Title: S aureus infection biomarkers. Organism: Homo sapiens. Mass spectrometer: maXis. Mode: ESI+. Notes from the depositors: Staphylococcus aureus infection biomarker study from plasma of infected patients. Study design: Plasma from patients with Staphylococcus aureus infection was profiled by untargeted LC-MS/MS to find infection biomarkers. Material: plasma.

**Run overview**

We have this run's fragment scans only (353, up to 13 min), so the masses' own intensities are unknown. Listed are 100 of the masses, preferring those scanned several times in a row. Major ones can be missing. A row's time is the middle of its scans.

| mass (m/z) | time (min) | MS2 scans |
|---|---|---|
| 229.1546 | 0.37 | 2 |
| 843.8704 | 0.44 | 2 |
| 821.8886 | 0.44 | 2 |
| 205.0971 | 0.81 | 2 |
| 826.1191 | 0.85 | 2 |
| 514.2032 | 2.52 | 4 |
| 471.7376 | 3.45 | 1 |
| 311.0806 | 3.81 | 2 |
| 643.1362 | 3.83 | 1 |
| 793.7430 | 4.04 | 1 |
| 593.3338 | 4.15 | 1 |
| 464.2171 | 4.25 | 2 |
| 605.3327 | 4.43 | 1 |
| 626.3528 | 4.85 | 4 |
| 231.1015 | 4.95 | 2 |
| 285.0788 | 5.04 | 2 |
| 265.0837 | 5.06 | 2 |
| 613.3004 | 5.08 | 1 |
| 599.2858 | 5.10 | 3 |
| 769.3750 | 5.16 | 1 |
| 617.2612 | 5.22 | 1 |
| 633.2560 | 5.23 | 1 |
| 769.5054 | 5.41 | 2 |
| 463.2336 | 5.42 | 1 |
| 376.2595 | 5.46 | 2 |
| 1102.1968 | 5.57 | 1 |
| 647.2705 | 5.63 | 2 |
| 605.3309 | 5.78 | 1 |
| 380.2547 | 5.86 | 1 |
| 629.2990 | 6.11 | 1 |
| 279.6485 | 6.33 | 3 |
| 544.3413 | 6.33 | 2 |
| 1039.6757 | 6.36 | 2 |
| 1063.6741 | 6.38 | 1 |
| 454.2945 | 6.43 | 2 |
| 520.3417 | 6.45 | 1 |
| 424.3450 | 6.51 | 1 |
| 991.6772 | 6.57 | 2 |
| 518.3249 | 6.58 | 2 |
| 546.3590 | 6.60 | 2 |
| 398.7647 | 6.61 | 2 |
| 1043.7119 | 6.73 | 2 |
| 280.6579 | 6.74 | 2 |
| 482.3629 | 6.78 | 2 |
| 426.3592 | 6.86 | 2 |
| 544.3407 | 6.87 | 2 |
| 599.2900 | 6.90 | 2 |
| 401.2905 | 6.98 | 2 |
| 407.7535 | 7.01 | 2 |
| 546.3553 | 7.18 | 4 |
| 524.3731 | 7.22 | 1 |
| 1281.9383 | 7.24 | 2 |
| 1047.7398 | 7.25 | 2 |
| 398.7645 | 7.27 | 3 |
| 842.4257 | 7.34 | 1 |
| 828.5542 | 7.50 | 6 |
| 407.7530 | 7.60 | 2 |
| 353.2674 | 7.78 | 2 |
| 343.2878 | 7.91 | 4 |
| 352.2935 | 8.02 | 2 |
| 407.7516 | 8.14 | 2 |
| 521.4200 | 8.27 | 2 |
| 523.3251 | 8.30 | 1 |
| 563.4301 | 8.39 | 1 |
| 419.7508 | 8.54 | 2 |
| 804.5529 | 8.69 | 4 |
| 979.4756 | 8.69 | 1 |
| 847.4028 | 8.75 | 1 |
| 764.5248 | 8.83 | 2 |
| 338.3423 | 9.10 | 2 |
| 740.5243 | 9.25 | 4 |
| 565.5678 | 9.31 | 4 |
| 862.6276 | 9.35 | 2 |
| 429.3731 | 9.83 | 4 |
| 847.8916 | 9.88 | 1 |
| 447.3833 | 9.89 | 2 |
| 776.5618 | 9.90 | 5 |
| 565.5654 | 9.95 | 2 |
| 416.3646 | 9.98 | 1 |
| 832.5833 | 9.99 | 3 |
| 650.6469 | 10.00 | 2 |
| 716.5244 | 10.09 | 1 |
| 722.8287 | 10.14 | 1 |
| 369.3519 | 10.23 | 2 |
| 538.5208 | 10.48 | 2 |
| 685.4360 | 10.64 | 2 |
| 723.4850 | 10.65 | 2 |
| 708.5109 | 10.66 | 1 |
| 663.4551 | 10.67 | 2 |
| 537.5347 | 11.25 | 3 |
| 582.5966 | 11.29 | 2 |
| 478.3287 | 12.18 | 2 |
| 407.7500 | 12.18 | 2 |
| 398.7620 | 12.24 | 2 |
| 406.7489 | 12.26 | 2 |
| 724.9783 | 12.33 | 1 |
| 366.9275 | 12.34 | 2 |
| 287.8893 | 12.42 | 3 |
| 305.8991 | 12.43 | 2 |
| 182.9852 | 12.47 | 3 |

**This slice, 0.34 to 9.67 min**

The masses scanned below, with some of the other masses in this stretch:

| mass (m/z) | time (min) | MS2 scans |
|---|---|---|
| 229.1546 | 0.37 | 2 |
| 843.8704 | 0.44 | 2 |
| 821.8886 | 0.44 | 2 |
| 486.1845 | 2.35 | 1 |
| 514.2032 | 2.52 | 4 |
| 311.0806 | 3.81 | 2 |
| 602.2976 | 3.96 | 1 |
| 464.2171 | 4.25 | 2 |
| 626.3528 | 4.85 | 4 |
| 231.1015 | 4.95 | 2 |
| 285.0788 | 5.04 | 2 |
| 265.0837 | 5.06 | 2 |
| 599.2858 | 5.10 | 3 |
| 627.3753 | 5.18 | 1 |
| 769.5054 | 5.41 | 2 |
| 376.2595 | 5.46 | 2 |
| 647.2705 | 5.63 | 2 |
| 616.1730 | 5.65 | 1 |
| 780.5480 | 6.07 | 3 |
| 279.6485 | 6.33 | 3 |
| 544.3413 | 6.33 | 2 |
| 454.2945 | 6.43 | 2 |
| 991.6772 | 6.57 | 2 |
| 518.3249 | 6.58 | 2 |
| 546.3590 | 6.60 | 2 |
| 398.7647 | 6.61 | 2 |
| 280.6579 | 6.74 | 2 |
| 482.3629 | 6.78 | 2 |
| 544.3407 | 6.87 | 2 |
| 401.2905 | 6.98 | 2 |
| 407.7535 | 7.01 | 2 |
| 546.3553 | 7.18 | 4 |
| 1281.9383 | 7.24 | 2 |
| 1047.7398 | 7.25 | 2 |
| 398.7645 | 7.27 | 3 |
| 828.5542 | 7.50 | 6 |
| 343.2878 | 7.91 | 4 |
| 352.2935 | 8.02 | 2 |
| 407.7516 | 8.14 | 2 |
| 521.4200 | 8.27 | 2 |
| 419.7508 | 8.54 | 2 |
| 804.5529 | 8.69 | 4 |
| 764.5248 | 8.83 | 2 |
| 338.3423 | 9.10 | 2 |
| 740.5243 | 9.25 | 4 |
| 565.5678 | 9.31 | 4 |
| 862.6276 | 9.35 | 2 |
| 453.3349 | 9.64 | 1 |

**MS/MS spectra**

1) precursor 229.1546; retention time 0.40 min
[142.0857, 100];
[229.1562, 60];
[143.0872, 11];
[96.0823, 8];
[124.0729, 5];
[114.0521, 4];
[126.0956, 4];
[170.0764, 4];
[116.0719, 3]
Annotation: Tentatively Tmap, CC(C(=O)N1CCCC1C(=O)[O-])[N+](C)(C)C (C11H21N2O3, [M]+).
Ranked candidates: Tmap, CC(C(=O)N1CCCC1C(=O)[O-])[N+](C)(C)C as [M]+ 0.69 | C[N+](C)(C)CCC(=O)N1CCCC1C(=O)O as [M]+ (in silico) 0.03 | none of these 0.28
Peaks: 96.0823 = C6H10N+ | 142.0857 = C7H12NO2+ (C4H9NO lost) | 229.1562 = C11H21N2O3+ precursor

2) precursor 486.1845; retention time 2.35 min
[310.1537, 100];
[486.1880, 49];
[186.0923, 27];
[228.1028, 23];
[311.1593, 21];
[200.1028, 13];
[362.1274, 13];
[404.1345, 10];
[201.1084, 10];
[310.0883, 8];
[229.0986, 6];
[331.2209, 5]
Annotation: [M+H]+ of C24H27N3O8; a weak lead is Cc1nccn1CC1CCc2c(c3cccc(OC4OC(C(=O)O)C(O)C(O)C4O)c3n2C)C1=O or something close to it. Likely class: Indoles and derivatives.
Peaks: 186.0923 = C12H12NO+ | 200.1028 = C8H14N3O3+ | 228.1028 = C14H14NO2+ | 229.0986 = C13H13N2O2+ | 310.0883 = C21H12NO2+ | 310.1537 = C18H20N3O2+ | 404.1345 = C20H22NO8+ (C4H6N2 lost) | 486.1880 = C24H28N3O8+ precursor

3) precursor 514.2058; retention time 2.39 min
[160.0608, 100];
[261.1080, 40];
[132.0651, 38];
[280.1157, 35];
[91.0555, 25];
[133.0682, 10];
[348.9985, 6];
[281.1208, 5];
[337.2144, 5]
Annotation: Likely O=C(O)CN(CCN(CC(=O)O)CC(=O)O)CCN(CC(=O)O)C(COCc1ccccc1)C(=O)O (C22H31N3O11, [M+H]+).
Ranked candidates for C22H31N3O11 [M+H]+: O=C(O)CN(CCN(CC(=O)O)CC(=O)O)CCN(CC(=O)O)C(COCc1ccccc1)C(=O)O 0.73 | none of these 0.27
Peaks: 91.0555 = C7H7+ benzyl/tropylium | 132.0651 = C5H10NO3+ | 160.0608 = C6H10NO4+ | 261.1080 = C10H17N2O6+ | 337.2144 = C18H29N2O4+

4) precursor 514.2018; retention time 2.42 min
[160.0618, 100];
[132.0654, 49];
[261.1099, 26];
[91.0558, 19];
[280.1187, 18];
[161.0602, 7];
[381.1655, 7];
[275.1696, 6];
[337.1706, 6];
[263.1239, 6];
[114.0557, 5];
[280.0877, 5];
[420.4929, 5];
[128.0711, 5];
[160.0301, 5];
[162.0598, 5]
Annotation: Likely O=C(O)CN(CCN(CC(=O)O)CC(=O)O)CCN(CC(=O)O)C(COCc1ccccc1)C(=O)O (C22H31N3O11, [M+H]+). Likely class: Carboxylic acids and derivatives.
Ranked candidates for C22H31N3O11 [M+H]+: O=C(O)CN(CCN(CC(=O)O)CC(=O)O)CCN(CC(=O)O)C(COCc1ccccc1)C(=O)O 0.72 | none of these 0.28
Peaks: 91.0558 = C7H7+ benzyl/tropylium | 114.0557 = C5H8NO2+ | 128.0711 = C6H10NO2+ | 132.0654 = C5H10NO3+ | 160.0618 = C6H10NO4+ | 161.0602 = C10H9O2+ | 263.1239 = C10H19N2O6+ | 280.0877 = C19H10N3+ | 280.1187 = C14H18NO5+ | 381.1655 = C18H25N2O7+

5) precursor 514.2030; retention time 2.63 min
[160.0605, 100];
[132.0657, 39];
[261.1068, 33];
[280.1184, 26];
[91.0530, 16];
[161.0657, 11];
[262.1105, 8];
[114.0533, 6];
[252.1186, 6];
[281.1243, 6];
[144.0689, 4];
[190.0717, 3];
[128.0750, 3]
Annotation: Likely O=C(O)CN(CCN(CC(=O)O)CC(=O)O)CCN(CC(=O)O)C(COCc1ccccc1)C(=O)O (C22H31N3O11, [M+H]+). Likely class: Carboxylic acids and derivatives.
Ranked candidates for C22H31N3O11 [M+H]+: O=C(O)CN(CCN(CC(=O)O)CC(=O)O)CCN(CC(=O)O)C(COCc1ccccc1)C(=O)O 0.73 | none of these 0.27
Peaks: 91.0530 = C7H7+ benzyl/tropylium | 132.0657 = C5H10NO3+ | 160.0605 = C6H10NO4+ | 252.1186 = C8H18N3O6+ | 261.1068 = C10H17N2O6+ | 280.1184 = C14H18NO5+

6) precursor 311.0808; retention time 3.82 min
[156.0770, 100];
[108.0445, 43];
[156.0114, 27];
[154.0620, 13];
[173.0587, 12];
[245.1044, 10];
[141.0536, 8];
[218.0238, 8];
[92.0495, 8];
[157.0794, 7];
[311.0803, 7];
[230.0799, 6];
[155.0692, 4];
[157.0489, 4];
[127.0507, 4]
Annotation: Likely Sulfadimethoxine, COc1cc(NS(=O)(=O)c2ccc(N)cc2)nc(OC)n1 (C12H14N4O4S, [M+H]+). Likely class: Benzene and substituted derivatives.
Ranked candidates for C12H14N4O4S [M+H]+: Sulfadimethoxine, COc1cc(NS(=O)(=O)c2ccc(N)cc2)nc(OC)n1 0.78 | sulphamoprine, COc1cc(OC)nc(NS(=O)(=O)c2ccc(N)cc2)n1 0.09 | Sulfadoxine, COc1ncnc(NS(=O)(=O)c2ccc(N)cc2)c1OC 0.05 | none of these 0.08
Peaks: 92.0495 = C6H6N+ | 108.0445 = C6H6NO+ | 154.0620 = C6H8N3O2+ | 156.0114 = C6H6NO2S+ | 156.0770 = C6H10N3O2+ | 218.0238 = C6H8N3O4S+ (C6H7N lost) | 245.1044 = C12H13N4O2+ (H2O2S lost) | 311.0803 = C12H15N4O4S+ precursor

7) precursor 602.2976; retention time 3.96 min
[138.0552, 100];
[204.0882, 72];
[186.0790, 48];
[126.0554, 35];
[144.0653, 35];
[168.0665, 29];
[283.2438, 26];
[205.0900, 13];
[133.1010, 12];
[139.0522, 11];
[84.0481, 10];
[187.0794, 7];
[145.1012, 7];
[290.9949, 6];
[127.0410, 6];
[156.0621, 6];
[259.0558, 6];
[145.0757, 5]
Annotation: Tentative composition C29H48NO10S+.
Peaks: 126.0554 = C6H8NO2+ | 133.1010 = C10H13+ | 138.0552 = C7H8NO2+ | 144.0653 = C6H10NO3+ | 145.1012 = C11H13+ | 168.0665 = C8H10NO3+ | 204.0882 = C8H14NO5+

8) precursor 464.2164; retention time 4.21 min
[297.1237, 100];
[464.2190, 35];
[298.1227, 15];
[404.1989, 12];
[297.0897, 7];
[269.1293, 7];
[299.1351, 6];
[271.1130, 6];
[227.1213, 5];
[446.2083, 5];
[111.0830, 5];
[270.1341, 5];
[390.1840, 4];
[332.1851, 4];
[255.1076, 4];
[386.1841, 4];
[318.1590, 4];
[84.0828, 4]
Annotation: Ion C26H30N3O5+, likely [M+H]+ of C26H29N3O5; structure open. Likely class: Tetrapyrroles and derivatives.
Peaks: 269.1293 = C16H17N2O2+ | 270.1341 = C13H20NO5+ | 271.1130 = C20H15O+ | 297.0897 = C16H13N2O4+ | 297.1237 = C17H17N2O3+ | 298.1227 = C21H16NO+ | 390.1840 = C23H24N3O3+ (C3H6O2 lost) | 404.1989 = C24H26N3O3+ (C2H4O2 lost) | 446.2083 = C26H28N3O4+ (H2O lost) | 464.2190 = C26H30N3O5+ precursor

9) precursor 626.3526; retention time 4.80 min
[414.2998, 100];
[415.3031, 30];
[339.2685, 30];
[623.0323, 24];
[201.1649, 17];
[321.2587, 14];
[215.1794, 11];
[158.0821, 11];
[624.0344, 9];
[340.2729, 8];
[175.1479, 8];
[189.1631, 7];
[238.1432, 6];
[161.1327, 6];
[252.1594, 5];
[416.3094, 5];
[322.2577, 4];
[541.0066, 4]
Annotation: [M+H]+ of C32H51NO11; a weak lead is Glycochenodeoxycholic acid 3-glucuronide, CC(CCC(=O)NCC(=O)O)C1CCC2C3C(O)CC4CC(OC5OC(C(=O)O)C(O)C(O)C5O)CCC4(C)C3CCC12C or something close to it. Likely class: Steroids and steroid derivatives.
Ranked candidates for C32H51NO11 [M+H]+: Glycochenodeoxycholic acid 3-glucuronide, CC(CCC(=O)NCC(=O)O)C1CCC2C3C(O)CC4CC(OC5OC(C(=O)O)C(O)C(O)C5O)CCC4(C)C3CCC12C 0.47 | CC(CCC(=O)NCC(=O)O)C1CCC2C3CCC4CC(OC5OC(C(=O)O)C(O)C(O)C5O)CCC4(C)C3CC(O)C12C (in silico) 0.05 | none of these 0.48
Peaks: 158.0821 = C7H12NO3+ | 161.1327 = C12H17+ | 175.1479 = C13H19+ | 189.1631 = C14H21+ | 201.1649 = C15H21+ | 215.1794 = C16H23+ | 238.1432 = C13H20NO3+ | 252.1594 = C14H22NO3+ | 321.2587 = C24H33+ | 322.2577 = C16H36NO5+ | 339.2685 = C24H35O+ | 414.2998 = C26H40NO3+

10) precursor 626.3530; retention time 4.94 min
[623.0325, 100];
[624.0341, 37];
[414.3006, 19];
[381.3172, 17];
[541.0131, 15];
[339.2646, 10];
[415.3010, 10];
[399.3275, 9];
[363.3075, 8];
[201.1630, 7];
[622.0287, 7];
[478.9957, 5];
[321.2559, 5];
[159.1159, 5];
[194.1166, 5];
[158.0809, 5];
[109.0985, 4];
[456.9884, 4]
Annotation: Ion C32H52NO11+, likely [M+H]+ of C32H51NO11; structure open. Some main peaks are unassigned, so the spectrum may be mixed.

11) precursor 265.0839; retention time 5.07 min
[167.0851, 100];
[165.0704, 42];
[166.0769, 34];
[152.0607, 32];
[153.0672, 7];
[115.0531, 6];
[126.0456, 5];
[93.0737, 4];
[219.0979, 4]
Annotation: Tentative formulas, best first: C17H13O3+ 0.19; C15H14NaO3+ 0.11.

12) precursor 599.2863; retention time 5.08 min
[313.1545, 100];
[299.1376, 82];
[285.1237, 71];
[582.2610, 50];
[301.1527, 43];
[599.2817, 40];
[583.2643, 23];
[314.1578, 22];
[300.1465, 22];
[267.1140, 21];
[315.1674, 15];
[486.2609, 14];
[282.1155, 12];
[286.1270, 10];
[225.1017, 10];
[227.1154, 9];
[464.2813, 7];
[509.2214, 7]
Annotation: [M+H]+ of C34H38N4O6; a weak lead is C=CC1=C(C)C(=Cc2[nH]c(Cc3[nH]c(C=C4NC(=O)C(C)=C4C=C)c(C)c3CCC(=O)O)c(CCC(=O)OC)c2C)NC1=O or something close to it. Likely class: Tetrapyrroles and derivatives.
Ranked candidates for C34H38N4O6 [M+H]+: C=CC1=C(C)C(=Cc2[nH]c(Cc3[nH]c(C=C4NC(=O)C(C)=C4C=C)c(C)c3CCC(=O)O)c(CCC(=O)OC)c2C)NC1=O 0.10 | C=CC1=C(C)C(=O)NC1=Cc1[nH]c(Cc2[nH]c(C=C3NC(=O)C(C)=C3C=C)c(C)c2CCC(=O)OC)c(CCC(=O)O)c1C 0.04 | none of these 0.86
Peaks: 225.1017 = C14H13N2O+ | 227.1154 = C9H15N4O3+ | 267.1140 = C16H15N2O2+ | 285.1237 = C16H17N2O3+ | 300.1465 = C14H22NO6+ | 315.1674 = C13H23N4O5+ | 509.2214 = C30H29N4O4+ (C4H10O2 lost) | 582.2610 = C34H36N3O6+ (NH3 lost) | 599.2817 = C34H39N4O6+ precursor

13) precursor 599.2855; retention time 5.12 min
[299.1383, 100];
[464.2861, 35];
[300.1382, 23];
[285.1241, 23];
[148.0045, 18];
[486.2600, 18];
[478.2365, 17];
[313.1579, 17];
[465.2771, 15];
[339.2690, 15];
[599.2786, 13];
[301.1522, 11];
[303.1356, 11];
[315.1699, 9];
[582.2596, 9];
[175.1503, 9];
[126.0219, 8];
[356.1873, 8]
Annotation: Tentative composition C34H39N4O6+.
Ranked candidates for C34H38N4O6 [M+H]+: CN1CCC23c4c5ccc(O)c4OC2C(=NN=C2CCC4(O)C6Cc7ccc(O)c8c7C4(CCN6C)C2O8)CCC3(O)C1C5 0.40 | none of these 0.60
Peaks: 175.1503 = C13H19+ | 285.1241 = C16H17N2O3+ | 300.1382 = C21H18NO+ | 356.1873 = C21H26NO4+ | 582.2596 = C34H36N3O6+ (NH3 lost)

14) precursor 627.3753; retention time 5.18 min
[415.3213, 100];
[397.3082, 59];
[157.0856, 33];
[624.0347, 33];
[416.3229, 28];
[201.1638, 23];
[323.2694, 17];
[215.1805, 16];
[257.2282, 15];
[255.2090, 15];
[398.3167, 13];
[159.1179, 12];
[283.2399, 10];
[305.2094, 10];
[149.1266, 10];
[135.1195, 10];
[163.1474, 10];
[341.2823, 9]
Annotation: Ion C33H55O11+, likely [M+H]+ of C33H54O11; structure open. Likely class: Steroids and steroid derivatives.
Peaks: 157.0856 = C8H13O3+ | 159.1179 = C12H15+ | 163.1474 = C12H19+ | 201.1638 = C15H21+ | 215.1805 = C16H23+ | 255.2090 = C19H27+ | 257.2282 = C19H29+ | 283.2399 = C21H31+ | 305.2094 = C19H29O3+ | 341.2823 = C24H37O+ | 397.3082 = C27H41O2+ | 415.3213 = C27H43O3+

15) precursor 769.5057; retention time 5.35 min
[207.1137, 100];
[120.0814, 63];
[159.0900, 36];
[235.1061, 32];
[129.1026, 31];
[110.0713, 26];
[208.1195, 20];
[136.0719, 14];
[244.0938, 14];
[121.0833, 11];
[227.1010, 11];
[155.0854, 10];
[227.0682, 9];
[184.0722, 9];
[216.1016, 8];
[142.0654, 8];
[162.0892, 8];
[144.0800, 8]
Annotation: Low-mass fragments fit 120.0814 C8H10N+. Possible markers: 120.0814 (phenylalanine immonium).

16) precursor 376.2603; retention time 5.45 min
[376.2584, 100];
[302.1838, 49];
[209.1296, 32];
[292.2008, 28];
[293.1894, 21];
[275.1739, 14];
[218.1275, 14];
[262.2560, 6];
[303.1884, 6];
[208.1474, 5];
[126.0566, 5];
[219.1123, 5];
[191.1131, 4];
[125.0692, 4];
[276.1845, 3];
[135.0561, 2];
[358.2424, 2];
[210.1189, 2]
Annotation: Likely CC(C)(C)C(=O)Nc1cc(NC(=O)C(C)(C)C)cc(NC(=O)C(C)(C)C)c1 (C21H33N3O3, [M+H]+). Likely class: Benzene and substituted derivatives.
Ranked candidates for C21H33N3O3 [M+H]+: CC(C)(C)C(=O)Nc1cc(NC(=O)C(C)(C)C)cc(NC(=O)C(C)(C)C)c1 0.70 | none of these 0.30
Peaks: 126.0566 = C6H8NO2+ | 135.0561 = C7H7N2O+ | 209.1296 = C11H17N2O2+ | 218.1275 = C12H16N3O+ | 219.1123 = C12H15N2O2+ | 262.2560 = C18H32N+ | 275.1739 = C16H23N2O2+ | 292.2008 = C16H26N3O2+ (C5H8O lost) | 302.1838 = C17H24N3O2+ (C4H10O lost) | 376.2584 = C21H34N3O3+ precursor

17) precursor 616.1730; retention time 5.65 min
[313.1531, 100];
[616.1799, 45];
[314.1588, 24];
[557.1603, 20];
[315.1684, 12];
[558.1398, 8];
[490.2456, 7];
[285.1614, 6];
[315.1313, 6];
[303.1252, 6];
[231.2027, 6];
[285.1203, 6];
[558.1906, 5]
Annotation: Tentative formulas, best first: C30H31N3NaO8S+ 0.12.

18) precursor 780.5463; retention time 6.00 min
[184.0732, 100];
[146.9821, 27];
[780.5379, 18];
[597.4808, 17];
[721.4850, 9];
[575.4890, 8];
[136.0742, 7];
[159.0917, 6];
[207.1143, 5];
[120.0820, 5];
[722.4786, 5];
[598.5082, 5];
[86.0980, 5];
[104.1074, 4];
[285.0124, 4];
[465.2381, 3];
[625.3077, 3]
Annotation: Tentative composition C42H80NNaO8P+.
Peaks: 86.0980 = C5H12N+ | 104.1074 = C5H14NO+ | 120.0820 = C8H10N+ | 146.9821 = C2H5NaO4P+ | 721.4850 = C39H71NaO8P+ (C3H9N lost) | 722.4786 = C38H70NNaO8P+ (C4H10 lost)

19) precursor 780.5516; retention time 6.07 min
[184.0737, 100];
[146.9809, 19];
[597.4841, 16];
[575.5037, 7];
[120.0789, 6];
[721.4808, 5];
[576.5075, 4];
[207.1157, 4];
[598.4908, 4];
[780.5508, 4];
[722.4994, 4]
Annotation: Tentative composition C42H80NNaO8P+.
Peaks: 120.0789 = C6H11NNa+ | 146.9809 = C2H5NaO4P+ | 721.4808 = C39H71NaO8P+ (C3H9N lost) | 780.5508 = C42H80NNaO8P+ precursor

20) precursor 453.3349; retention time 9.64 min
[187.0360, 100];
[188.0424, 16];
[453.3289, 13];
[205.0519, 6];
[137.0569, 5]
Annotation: Tentative composition C28H46NaO3+.
Ranked candidates for C28H46O3 [M+Na]+: Cc1c(O)cc2c(c1C=O)OC(C)(CCCC(C)CCCC(C)CCCC(C)C)CC2 0.11 | Cc1cc(O)c(C=O)c2c1OC(C)(CCCC(C)CCCC(C)CCCC(C)C)CC2 0.10 | CC(=O)c1c(O)ccc2c1OC(C)(CCCC(C)CCCC(C)CCCC(C)C)CC2 0.06 | CC(=O)c1cc2c(cc1O)OC(C)(CCCC(C)CCCC(C)CCCC(C)C)CC2 0.04 | none of these 0.69
Peaks: 137.0569 = C6H10NaO2+ | 187.0360 = C9H8NaO3+

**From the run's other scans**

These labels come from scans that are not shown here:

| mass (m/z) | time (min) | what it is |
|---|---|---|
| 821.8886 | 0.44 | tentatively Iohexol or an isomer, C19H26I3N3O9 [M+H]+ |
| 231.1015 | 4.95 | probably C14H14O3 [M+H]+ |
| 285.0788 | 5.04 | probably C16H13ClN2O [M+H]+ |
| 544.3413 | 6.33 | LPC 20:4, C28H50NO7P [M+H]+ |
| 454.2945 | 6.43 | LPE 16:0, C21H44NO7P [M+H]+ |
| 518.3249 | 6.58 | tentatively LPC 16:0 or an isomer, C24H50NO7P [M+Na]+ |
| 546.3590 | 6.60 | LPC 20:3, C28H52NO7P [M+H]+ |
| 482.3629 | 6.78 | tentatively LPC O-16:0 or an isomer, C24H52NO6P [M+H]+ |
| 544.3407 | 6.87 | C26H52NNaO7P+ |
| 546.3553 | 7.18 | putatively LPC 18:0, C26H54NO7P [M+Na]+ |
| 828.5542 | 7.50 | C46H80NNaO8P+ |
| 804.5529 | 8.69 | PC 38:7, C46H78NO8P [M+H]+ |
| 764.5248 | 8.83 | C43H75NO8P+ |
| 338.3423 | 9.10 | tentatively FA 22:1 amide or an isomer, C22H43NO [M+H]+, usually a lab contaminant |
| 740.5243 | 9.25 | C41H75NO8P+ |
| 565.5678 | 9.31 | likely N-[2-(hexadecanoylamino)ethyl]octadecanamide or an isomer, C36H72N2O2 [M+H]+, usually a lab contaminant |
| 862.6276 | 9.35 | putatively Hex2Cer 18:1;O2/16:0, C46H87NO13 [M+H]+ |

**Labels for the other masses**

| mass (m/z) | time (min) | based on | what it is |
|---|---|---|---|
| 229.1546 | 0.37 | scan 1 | tentatively Tmap, C11H21N2O3 [M]+ |
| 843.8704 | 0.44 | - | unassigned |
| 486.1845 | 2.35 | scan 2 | tentatively Cc1nccn1CC1CCc2c(c3cccc(OC4OC(C(=O)O)C(O)C(O)C4O)c3n2C)C1=O or an isomer, C24H27N3O8 [M+H]+ |
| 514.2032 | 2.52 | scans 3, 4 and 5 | likely O=C(O)CN(CCN(CC(=O)O)CC(=O)O)CCN(CC(=O)O)C(COCc1ccccc1)C(=O)O, C22H31N3O11 [M+H]+ |
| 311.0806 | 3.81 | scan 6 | likely Sulfadimethoxine, C12H14N4O4S [M+H]+, often an added standard |
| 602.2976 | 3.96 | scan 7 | tentatively C29H48NO10S+ |
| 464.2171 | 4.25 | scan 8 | probably C26H29N3O5 [M+H]+ |
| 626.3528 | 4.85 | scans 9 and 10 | tentatively Glycochenodeoxycholic acid 3-glucuronide or an isomer, C32H51NO11 [M+H]+ |
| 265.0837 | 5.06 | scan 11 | unassigned |
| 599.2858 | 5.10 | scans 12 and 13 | tentatively C=CC1=C(C)C(=Cc2[nH]c(Cc3[nH]c(C=C4NC(=O)C(C)=C4C=C)c(C)c3CCC(=O)O)c(CCC(=O)OC)c2C)NC1=O or an isomer, C34H38N4O6 [M+H]+ |
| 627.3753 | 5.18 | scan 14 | probably C33H54O11 [M+H]+ |
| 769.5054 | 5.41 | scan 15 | unassigned |
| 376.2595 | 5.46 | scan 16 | likely CC(C)(C)C(=O)Nc1cc(NC(=O)C(C)(C)C)cc(NC(=O)C(C)(C)C)c1, C21H33N3O3 [M+H]+, usually a lab contaminant |
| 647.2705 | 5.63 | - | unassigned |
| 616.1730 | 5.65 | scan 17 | unassigned |
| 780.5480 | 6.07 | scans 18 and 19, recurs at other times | tentatively C42H80NNaO8P+ (perhaps background, or a peak's tail) |
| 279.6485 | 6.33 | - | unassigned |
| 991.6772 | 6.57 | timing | probably [2M+H]+ of the molecule that gives 518.3249 (tentatively LPC 16:0 or an isomer) |
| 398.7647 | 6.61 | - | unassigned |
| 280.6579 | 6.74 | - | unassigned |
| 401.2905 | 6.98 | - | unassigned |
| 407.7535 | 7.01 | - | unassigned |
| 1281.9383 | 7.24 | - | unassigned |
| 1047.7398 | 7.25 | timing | probably [2M+H]+ of the molecule that gives 546.3553 (putatively LPC 18:0) |
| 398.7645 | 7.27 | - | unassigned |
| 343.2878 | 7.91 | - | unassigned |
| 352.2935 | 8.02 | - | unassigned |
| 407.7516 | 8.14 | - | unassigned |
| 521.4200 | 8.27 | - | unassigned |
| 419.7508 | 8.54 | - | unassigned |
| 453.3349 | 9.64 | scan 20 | tentatively C28H46NaO3+ |

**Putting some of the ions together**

- At 6.58 min, 2 masses probably come from one molecule, tentatively LPC 16:0 or an isomer (C24H50NO7P): 518.3249 [M+Na]+ and 991.6772 [2M+H]+.
- At 7.18 min, 2 masses probably come from one molecule, putatively LPC 18:0 (C26H54NO7P): 546.3553 [M+Na]+ and 1047.7398 [2M+H]+.